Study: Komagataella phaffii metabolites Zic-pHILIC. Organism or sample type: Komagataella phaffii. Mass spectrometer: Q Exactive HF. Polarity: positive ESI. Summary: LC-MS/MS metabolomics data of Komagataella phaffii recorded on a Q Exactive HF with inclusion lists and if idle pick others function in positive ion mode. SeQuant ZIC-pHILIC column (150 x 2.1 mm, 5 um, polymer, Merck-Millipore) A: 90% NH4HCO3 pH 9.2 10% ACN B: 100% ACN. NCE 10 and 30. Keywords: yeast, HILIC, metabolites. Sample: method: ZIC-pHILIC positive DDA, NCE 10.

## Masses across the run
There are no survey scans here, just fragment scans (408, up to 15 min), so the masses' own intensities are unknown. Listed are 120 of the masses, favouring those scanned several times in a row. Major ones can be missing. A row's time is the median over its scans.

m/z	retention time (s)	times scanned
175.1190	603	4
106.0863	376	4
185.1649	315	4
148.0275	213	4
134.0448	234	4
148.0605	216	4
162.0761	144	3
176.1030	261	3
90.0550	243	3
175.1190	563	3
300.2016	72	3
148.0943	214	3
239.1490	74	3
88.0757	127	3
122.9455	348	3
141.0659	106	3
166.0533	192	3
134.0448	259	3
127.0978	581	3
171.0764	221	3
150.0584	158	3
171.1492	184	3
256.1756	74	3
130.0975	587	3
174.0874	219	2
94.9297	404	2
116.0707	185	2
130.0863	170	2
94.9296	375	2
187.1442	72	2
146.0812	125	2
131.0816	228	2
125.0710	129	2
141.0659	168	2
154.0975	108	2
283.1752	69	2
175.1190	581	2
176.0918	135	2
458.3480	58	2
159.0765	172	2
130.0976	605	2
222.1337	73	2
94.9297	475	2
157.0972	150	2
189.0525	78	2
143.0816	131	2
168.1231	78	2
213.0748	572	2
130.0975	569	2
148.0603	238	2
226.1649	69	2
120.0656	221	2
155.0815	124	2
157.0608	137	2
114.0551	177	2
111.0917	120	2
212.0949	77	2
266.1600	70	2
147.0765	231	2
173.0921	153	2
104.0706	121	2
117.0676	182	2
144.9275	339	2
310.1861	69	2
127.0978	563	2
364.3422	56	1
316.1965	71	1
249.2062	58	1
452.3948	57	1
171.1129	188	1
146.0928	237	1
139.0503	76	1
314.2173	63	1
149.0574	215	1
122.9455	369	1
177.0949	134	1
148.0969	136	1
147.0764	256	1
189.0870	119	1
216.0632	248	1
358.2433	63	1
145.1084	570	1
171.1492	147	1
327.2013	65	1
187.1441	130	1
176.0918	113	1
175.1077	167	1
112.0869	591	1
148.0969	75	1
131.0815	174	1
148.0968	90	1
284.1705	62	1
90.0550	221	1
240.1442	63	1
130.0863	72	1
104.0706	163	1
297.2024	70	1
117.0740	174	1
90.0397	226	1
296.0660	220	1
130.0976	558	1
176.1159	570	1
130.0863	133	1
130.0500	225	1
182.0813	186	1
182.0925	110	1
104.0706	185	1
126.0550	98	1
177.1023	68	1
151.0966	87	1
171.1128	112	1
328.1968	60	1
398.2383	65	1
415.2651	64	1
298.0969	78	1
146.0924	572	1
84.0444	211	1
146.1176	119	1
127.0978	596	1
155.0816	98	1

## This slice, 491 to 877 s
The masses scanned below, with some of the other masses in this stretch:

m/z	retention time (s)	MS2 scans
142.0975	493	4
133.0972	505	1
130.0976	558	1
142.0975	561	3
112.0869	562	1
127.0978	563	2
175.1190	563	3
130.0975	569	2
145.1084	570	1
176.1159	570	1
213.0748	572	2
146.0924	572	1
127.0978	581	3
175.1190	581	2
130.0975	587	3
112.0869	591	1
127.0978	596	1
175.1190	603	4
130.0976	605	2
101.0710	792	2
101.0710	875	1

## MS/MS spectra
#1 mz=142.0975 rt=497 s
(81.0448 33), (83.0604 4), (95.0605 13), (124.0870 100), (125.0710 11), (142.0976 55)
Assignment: Putatively Histidinol (C6H11N3O, [M+H]+): NC(CO)Cc1cnc[nH]1.
Annotated peaks:
- 81.0448 = C4H5N2+ from *Cc1cnc[nH]1
- 83.0604 = C4H7N2+ from *Cc1cnc[nH]1
- 95.0605 = C5H7N2+ (loss of CH5NO)
- 124.0870 = C6H10N3+ (loss of H2O)
- 125.0710 = C6H9N2O+ (loss of NH3)
- 142.0976 = C6H12N3O+ (precursor)

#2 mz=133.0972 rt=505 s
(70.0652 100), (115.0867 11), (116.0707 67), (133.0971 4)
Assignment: [M+H]+ of C5H12N2O2, probably Ornithine, NCCCC(N)C(=O)O. Confidence 0.83.
Annotated peaks:
- 70.0652 = C4H8N+ (loss of CH5NO2)
- 115.0867 = C5H11N2O+ (loss of H2O)
- 116.0707 = C5H10NO2+ (loss of NH3)
- 133.0971 = C5H13N2O2+ (precursor)
Structure candidates for C5H12N2O2 [M+H]+, most likely first:
- Ornithine, NCCCC(N)C(=O)O: 0.83
- something else: 0.17

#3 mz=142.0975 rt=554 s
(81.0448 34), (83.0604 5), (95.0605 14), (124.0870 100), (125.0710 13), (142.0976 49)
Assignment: Level 2: Histidinol | C6H11N3O | [M+H]+ | NC(CO)Cc1cnc[nH]1 Regioisomers cannot be ruled out by MS2.
Annotated peaks:
- 81.0448 = C4H5N2+ from *Cc1cnc[nH]1
- 83.0604 = C4H7N2+ from *Cc1cnc[nH]1
- 95.0605 = C5H7N2+ (loss of CH5NO)
- 124.0870 = C6H10N3+ (loss of H2O)
- 125.0710 = C6H9N2O+ (loss of NH3)
- 142.0976 = C6H12N3O+ (precursor)

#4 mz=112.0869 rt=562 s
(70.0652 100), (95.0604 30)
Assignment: Composition C5H10N3+; not identified further. May be an in-source fragment. Confidence 1.00.
Annotated peaks:
- 70.0652 = C4H8N+ (loss of CH2N2)
- 95.0604 = C5H7N2+ (loss of NH3)

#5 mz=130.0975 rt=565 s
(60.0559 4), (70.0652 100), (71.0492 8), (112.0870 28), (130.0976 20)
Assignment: Composition C5H12N3O+; not identified further. May be an in-source fragment. Confidence 1.00.
Annotated peaks:
- 70.0652 = C4H8N+ (loss of CH4N2O)
- 71.0492 = C4H7O+ (loss of CH5N3)
- 112.0870 = C5H10N3+ (loss of H2O)
- 130.0976 = C5H12N3O+ (precursor)

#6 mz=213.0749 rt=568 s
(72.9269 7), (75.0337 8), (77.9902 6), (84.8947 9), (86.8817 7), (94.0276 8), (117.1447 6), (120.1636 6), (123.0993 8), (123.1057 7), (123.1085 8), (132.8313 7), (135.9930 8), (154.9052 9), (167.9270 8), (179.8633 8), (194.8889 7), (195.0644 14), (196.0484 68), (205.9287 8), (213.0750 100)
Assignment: [M+K]+ of C6H14N4O2, probably Arginine, NC(N)=NCCCC(N)C(=O)O. Another ion of the same compound would help confirm this. Confidence 0.82.
Annotated peaks:
- 195.0644 = C6H12KN4O+ (loss of H2O)
- 196.0484 = C6H11KN3O2+ (loss of NH3)
- 213.0750 = C6H14KN4O2+ (precursor)

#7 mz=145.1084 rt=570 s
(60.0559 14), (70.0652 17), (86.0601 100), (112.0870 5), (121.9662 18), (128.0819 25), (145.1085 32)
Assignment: [M+H]+ of C5H12N4O, probably 4-guanidinobutanamide, NC(=O)CCCN=C(N)N. Confidence 0.79.
Annotated peaks:
- 70.0652 = C4H8N+ (loss of CH5N3O)
- 86.0601 = C4H8NO+ from *CCCC(N)=O
- 128.0819 = C5H10N3O+ (loss of NH3)
- 145.1085 = C5H13N4O+ (precursor)
Structure candidates for C5H12N4O [M+H]+, most likely first:
- 4-guanidinobutanamide, NC(=O)CCCN=C(N)N: 0.79
- something else: 0.21

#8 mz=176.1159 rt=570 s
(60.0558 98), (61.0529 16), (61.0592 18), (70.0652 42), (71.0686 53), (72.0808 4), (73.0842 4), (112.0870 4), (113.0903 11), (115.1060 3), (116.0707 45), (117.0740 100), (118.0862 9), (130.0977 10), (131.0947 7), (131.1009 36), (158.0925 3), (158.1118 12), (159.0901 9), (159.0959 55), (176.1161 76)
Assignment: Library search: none. No formula scored well. Small ions: 130.0977 C5H12N3O+, 118.0862 C5H12NO2+, 116.0707 C5H10NO2+, 70.0652 C4H8N+. Often a marker: 70.0652 (proline immonium); isomers are possible.

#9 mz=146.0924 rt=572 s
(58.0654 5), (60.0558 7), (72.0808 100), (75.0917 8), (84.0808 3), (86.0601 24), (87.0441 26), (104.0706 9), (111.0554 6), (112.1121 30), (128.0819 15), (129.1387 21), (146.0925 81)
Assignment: Ion C5H12N3O2+, likely [M+H]+ of C5H11N3O2; structure open. Confidence 0.97.
Annotated peaks:
- 58.0654 = C3H8N+ (loss of C2H4N2O2)
- 72.0808 = C4H10N+ (loss of CH2N2O2)
- 75.0917 = C3H11N2+ (loss of C2HNO2)
- 86.0601 = C4H8NO+ (loss of CH4N2O)
- 87.0441 = C4H7O2+ (loss of CH5N3)
- 104.0706 = C4H10NO2+ (loss of CH2N2)
- 111.0554 = C5H7N2O+ (loss of H2O + NH3)
- 128.0819 = C5H10N3O+ (loss of H2O)
- 146.0925 = C5H12N3O2+ (precursor)
Structure candidates for C5H11N3O2 [M+H]+, most likely first:
- 4-guanidinobutanoic acid, NC(N)=NCCCC(=O)O: 0.43
- 4-(hydrazinylmethylideneamino)butanoic acid, NN=CNCCCC(=O)O: 0.09
- something else: 0.48

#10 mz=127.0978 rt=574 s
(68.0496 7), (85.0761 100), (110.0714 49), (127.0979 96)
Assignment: Ion C5H11N4+, likely [M+H]+ of C5H10N4; structure open. Confidence 0.87.
Annotated peaks:
- 68.0496 = C4H6N+ (loss of CH5N3)
- 85.0761 = C4H9N2+ (loss of CH2N2)
- 110.0714 = C5H8N3+ (loss of NH3)
- 127.0979 = C5H11N4+ (precursor)
Structure candidates for C5H10N4 [M+H]+, most likely first:
- 2-(3-cyanopropyl)guanidine, N#CCCCN=C(N)N: 0.49
- 5,6-dihydro-1H-pyridazine-2-carboximidamide, N=C(N)N1C=CCCN1: 0.04
- something else: 0.47

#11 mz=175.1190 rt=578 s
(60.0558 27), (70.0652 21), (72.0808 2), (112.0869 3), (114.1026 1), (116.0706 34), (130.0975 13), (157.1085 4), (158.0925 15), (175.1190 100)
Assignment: Arginine, C6H14N4O2, [M+H]+, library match (level 2). SMILES NC(CCCNC(=N)N)C(=O)O A positional isomer or stereoisomer could give the same spectrum.
Annotated peaks:
- 70.0652 = C4H8N+
- 72.0808 = C4H10N+
- 112.0869 = C5H10N3+ (loss of CH5NO2)
- 114.1026 = C5H12N3+ (loss of CH3NO2)
- 116.0706 = C5H10NO2+ from *CCCC(N)C(=O)O
- 130.0975 = C5H12N3O+ (loss of CH3NO)
- 157.1085 = C6H13N4O+ (loss of H2O)
- 158.0925 = C6H12N3O2+ (loss of NH3)
- 175.1190 = C6H15N4O2+ (precursor)

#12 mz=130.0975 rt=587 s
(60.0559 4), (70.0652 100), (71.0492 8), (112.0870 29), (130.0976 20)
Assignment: Composition C5H12N3O+; not identified further. May be an in-source fragment. Confidence 1.00.
Annotated peaks:
- 70.0652 = C4H8N+ (loss of CH4N2O)
- 71.0492 = C4H7O+ (loss of CH5N3)
- 112.0870 = C5H10N3+ (loss of H2O)
- 130.0976 = C5H12N3O+ (precursor)

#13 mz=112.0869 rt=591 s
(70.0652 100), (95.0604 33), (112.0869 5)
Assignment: Composition C5H10N3+; not identified further. Confidence 0.99.
Annotated peaks:
- 70.0652 = C4H8N+ (loss of CH2N2)
- 95.0604 = C5H7N2+ (loss of NH3)
- 112.0869 = C5H10N3+ (precursor)

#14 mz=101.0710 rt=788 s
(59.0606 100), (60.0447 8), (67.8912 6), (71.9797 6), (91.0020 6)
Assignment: Ion C4H9N2O+, likely [M+H]+ of C4H8N2O; structure open. Confidence 0.80.
Annotated peaks:
- 59.0606 = C2H7N2+ (loss of C2H2O)
- 60.0447 = C2H6NO+ (loss of C2H3N)

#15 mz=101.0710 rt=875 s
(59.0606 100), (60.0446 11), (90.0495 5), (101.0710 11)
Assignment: Ion C4H9N2O+, likely [M+H]+ of C4H8N2O; structure open. Confidence 0.76.
Annotated peaks:
- 59.0606 = C2H7N2+ (loss of C2H2O)
- 60.0446 = C2H6NO+ (loss of C2H3N)
- 101.0710 = C4H9N2O+ (precursor)

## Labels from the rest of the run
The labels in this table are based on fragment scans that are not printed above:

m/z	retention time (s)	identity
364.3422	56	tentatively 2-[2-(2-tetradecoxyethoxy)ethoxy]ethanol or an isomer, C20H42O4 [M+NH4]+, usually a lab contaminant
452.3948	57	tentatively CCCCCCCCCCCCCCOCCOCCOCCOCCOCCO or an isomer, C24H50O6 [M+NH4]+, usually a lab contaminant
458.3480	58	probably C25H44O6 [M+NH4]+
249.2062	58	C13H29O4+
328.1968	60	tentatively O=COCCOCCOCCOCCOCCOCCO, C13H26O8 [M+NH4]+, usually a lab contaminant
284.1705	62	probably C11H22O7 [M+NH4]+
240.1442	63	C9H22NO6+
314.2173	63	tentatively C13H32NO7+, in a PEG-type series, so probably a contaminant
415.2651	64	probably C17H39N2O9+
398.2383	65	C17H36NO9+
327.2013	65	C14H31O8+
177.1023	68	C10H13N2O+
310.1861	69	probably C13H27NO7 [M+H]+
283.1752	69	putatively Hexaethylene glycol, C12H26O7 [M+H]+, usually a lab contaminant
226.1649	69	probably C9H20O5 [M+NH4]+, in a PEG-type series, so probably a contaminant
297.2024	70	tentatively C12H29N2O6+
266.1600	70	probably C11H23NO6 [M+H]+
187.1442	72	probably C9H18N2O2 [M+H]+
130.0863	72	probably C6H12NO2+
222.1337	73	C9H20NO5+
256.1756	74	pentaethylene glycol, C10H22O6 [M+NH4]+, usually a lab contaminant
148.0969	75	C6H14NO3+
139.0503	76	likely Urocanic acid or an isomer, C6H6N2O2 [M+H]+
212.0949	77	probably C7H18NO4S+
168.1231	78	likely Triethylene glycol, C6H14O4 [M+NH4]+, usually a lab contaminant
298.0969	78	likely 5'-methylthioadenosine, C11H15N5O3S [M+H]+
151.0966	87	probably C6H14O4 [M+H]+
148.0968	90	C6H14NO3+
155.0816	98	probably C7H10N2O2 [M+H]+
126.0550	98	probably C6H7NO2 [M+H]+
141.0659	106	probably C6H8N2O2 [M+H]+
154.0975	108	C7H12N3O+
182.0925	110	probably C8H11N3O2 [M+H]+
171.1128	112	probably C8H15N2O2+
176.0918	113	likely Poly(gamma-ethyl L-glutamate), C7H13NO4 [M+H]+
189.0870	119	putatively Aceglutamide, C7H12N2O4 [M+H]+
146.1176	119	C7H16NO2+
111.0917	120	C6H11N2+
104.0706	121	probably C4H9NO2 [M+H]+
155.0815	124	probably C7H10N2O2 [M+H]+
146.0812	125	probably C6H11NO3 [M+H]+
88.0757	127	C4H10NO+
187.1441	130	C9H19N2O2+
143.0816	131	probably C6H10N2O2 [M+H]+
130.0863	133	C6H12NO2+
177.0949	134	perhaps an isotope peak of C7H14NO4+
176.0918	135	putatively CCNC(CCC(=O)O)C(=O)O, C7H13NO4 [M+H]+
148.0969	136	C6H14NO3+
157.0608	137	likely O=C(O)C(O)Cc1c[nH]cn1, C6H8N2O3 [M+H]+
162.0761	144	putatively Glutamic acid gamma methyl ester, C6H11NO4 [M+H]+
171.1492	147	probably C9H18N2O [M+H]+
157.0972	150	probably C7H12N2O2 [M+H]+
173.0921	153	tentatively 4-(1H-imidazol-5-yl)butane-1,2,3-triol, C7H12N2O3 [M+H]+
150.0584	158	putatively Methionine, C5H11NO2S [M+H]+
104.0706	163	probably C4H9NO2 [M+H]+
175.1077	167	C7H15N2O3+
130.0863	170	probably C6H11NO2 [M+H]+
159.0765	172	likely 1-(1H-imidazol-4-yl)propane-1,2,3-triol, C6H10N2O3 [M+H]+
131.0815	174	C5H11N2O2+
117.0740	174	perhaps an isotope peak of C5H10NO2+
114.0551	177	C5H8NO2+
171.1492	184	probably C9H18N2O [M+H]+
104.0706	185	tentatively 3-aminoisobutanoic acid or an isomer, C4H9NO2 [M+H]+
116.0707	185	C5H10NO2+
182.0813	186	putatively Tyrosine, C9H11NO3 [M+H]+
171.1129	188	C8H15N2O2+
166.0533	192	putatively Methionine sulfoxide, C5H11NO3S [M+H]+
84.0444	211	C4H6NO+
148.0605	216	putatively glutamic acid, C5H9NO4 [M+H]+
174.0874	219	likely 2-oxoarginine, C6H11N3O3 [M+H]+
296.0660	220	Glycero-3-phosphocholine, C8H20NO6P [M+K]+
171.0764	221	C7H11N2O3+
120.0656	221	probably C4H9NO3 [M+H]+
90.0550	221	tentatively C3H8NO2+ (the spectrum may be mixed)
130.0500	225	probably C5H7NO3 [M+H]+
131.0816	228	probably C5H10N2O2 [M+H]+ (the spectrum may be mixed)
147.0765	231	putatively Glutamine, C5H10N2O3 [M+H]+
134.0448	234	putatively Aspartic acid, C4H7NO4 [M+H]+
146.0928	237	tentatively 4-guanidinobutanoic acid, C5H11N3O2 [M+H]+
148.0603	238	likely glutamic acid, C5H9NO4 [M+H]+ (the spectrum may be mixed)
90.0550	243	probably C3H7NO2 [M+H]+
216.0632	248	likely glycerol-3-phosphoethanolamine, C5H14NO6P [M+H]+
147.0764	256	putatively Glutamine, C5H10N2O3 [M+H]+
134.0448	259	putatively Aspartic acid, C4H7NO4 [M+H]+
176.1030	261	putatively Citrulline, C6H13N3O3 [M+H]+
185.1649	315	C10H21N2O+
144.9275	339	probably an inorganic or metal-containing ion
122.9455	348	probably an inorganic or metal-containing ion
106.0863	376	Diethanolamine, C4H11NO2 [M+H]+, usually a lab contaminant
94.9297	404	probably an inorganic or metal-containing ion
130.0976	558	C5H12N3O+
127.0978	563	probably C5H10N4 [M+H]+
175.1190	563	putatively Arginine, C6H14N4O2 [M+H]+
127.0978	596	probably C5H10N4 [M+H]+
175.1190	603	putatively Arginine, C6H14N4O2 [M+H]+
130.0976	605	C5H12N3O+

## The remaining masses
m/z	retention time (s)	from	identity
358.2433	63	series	probably a PEG-type polymer or detergent, in a series 44.026 Da apart in neutral mass
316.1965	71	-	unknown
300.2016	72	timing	probably [M+NH4]+ of the molecule that gives 283.1752 (putatively Hexaethylene glycol), usually a lab contaminant
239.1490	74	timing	probably [M+H]+ of the molecule that gives 256.1756 (pentaethylene glycol), usually a lab contaminant
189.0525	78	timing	probably [M+K]+ of the molecule that gives 168.1231 (likely Triethylene glycol), usually a lab contaminant
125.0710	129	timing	probably [M+H-H2O]+ of the molecule that gives 143.0816 (C6H10N2O2)
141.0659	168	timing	probably [M+H-H2O]+ of the molecule that gives 159.0765 (likely 1-(1H-imidazol-4-yl)propane-1,2,3-triol)
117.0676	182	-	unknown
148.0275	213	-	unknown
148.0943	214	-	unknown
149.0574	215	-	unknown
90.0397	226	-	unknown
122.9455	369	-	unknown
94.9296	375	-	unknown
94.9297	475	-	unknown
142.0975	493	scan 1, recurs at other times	putatively Histidinol, C6H11N3O [M+H]+ (perhaps background, or a peak's tail)
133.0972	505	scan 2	likely Ornithine, C5H12N2O2 [M+H]+
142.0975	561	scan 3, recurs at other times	putatively Histidinol, C6H11N3O [M+H]+ (perhaps background, or a peak's tail)
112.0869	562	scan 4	C5H10N3+
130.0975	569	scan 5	C5H12N3O+
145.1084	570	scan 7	likely 4-guanidinobutanamide, C5H12N4O [M+H]+
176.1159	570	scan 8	unknown
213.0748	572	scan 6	likely Arginine, C6H14N4O2 [M+K]+
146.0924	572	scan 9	probably C5H11N3O2 [M+H]+
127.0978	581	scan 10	probably C5H10N4 [M+H]+
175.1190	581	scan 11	putatively Arginine, C6H14N4O2 [M+H]+
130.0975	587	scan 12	C5H12N3O+
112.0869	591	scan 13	C5H10N3+
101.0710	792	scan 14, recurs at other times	probably C4H8N2O [M+H]+ (perhaps background, or a peak's tail)
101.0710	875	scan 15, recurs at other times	probably C4H8N2O [M+H]+ (perhaps background, or a peak's tail)

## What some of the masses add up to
- At 69 s, 2 masses probably come from one molecule, putatively Hexaethylene glycol (C12H26O7), usually a lab contaminant: 283.1752 [M+H]+ and 300.2016 [M+NH4]+.
- At 74 s, 2 masses probably come from one molecule, pentaethylene glycol (C10H22O6), usually a lab contaminant: 256.1756 [M+NH4]+ and 239.1490 [M+H]+.
- At 78 s, 2 masses probably come from one molecule, likely Triethylene glycol (C6H14O4), usually a lab contaminant: 168.1231 [M+NH4]+ and 189.0525 [M+K]+.
- At 131 s, 2 masses probably come from one molecule, C6H10N2O2: 143.0816 [M+H]+ and 125.0710 [M+H-H2O]+.
- At 172 s, 2 masses probably come from one molecule, likely 1-(1H-imidazol-4-yl)propane-1,2,3-triol (C6H10N2O3): 159.0765 [M+H]+ and 141.0659 [M+H-H2O]+.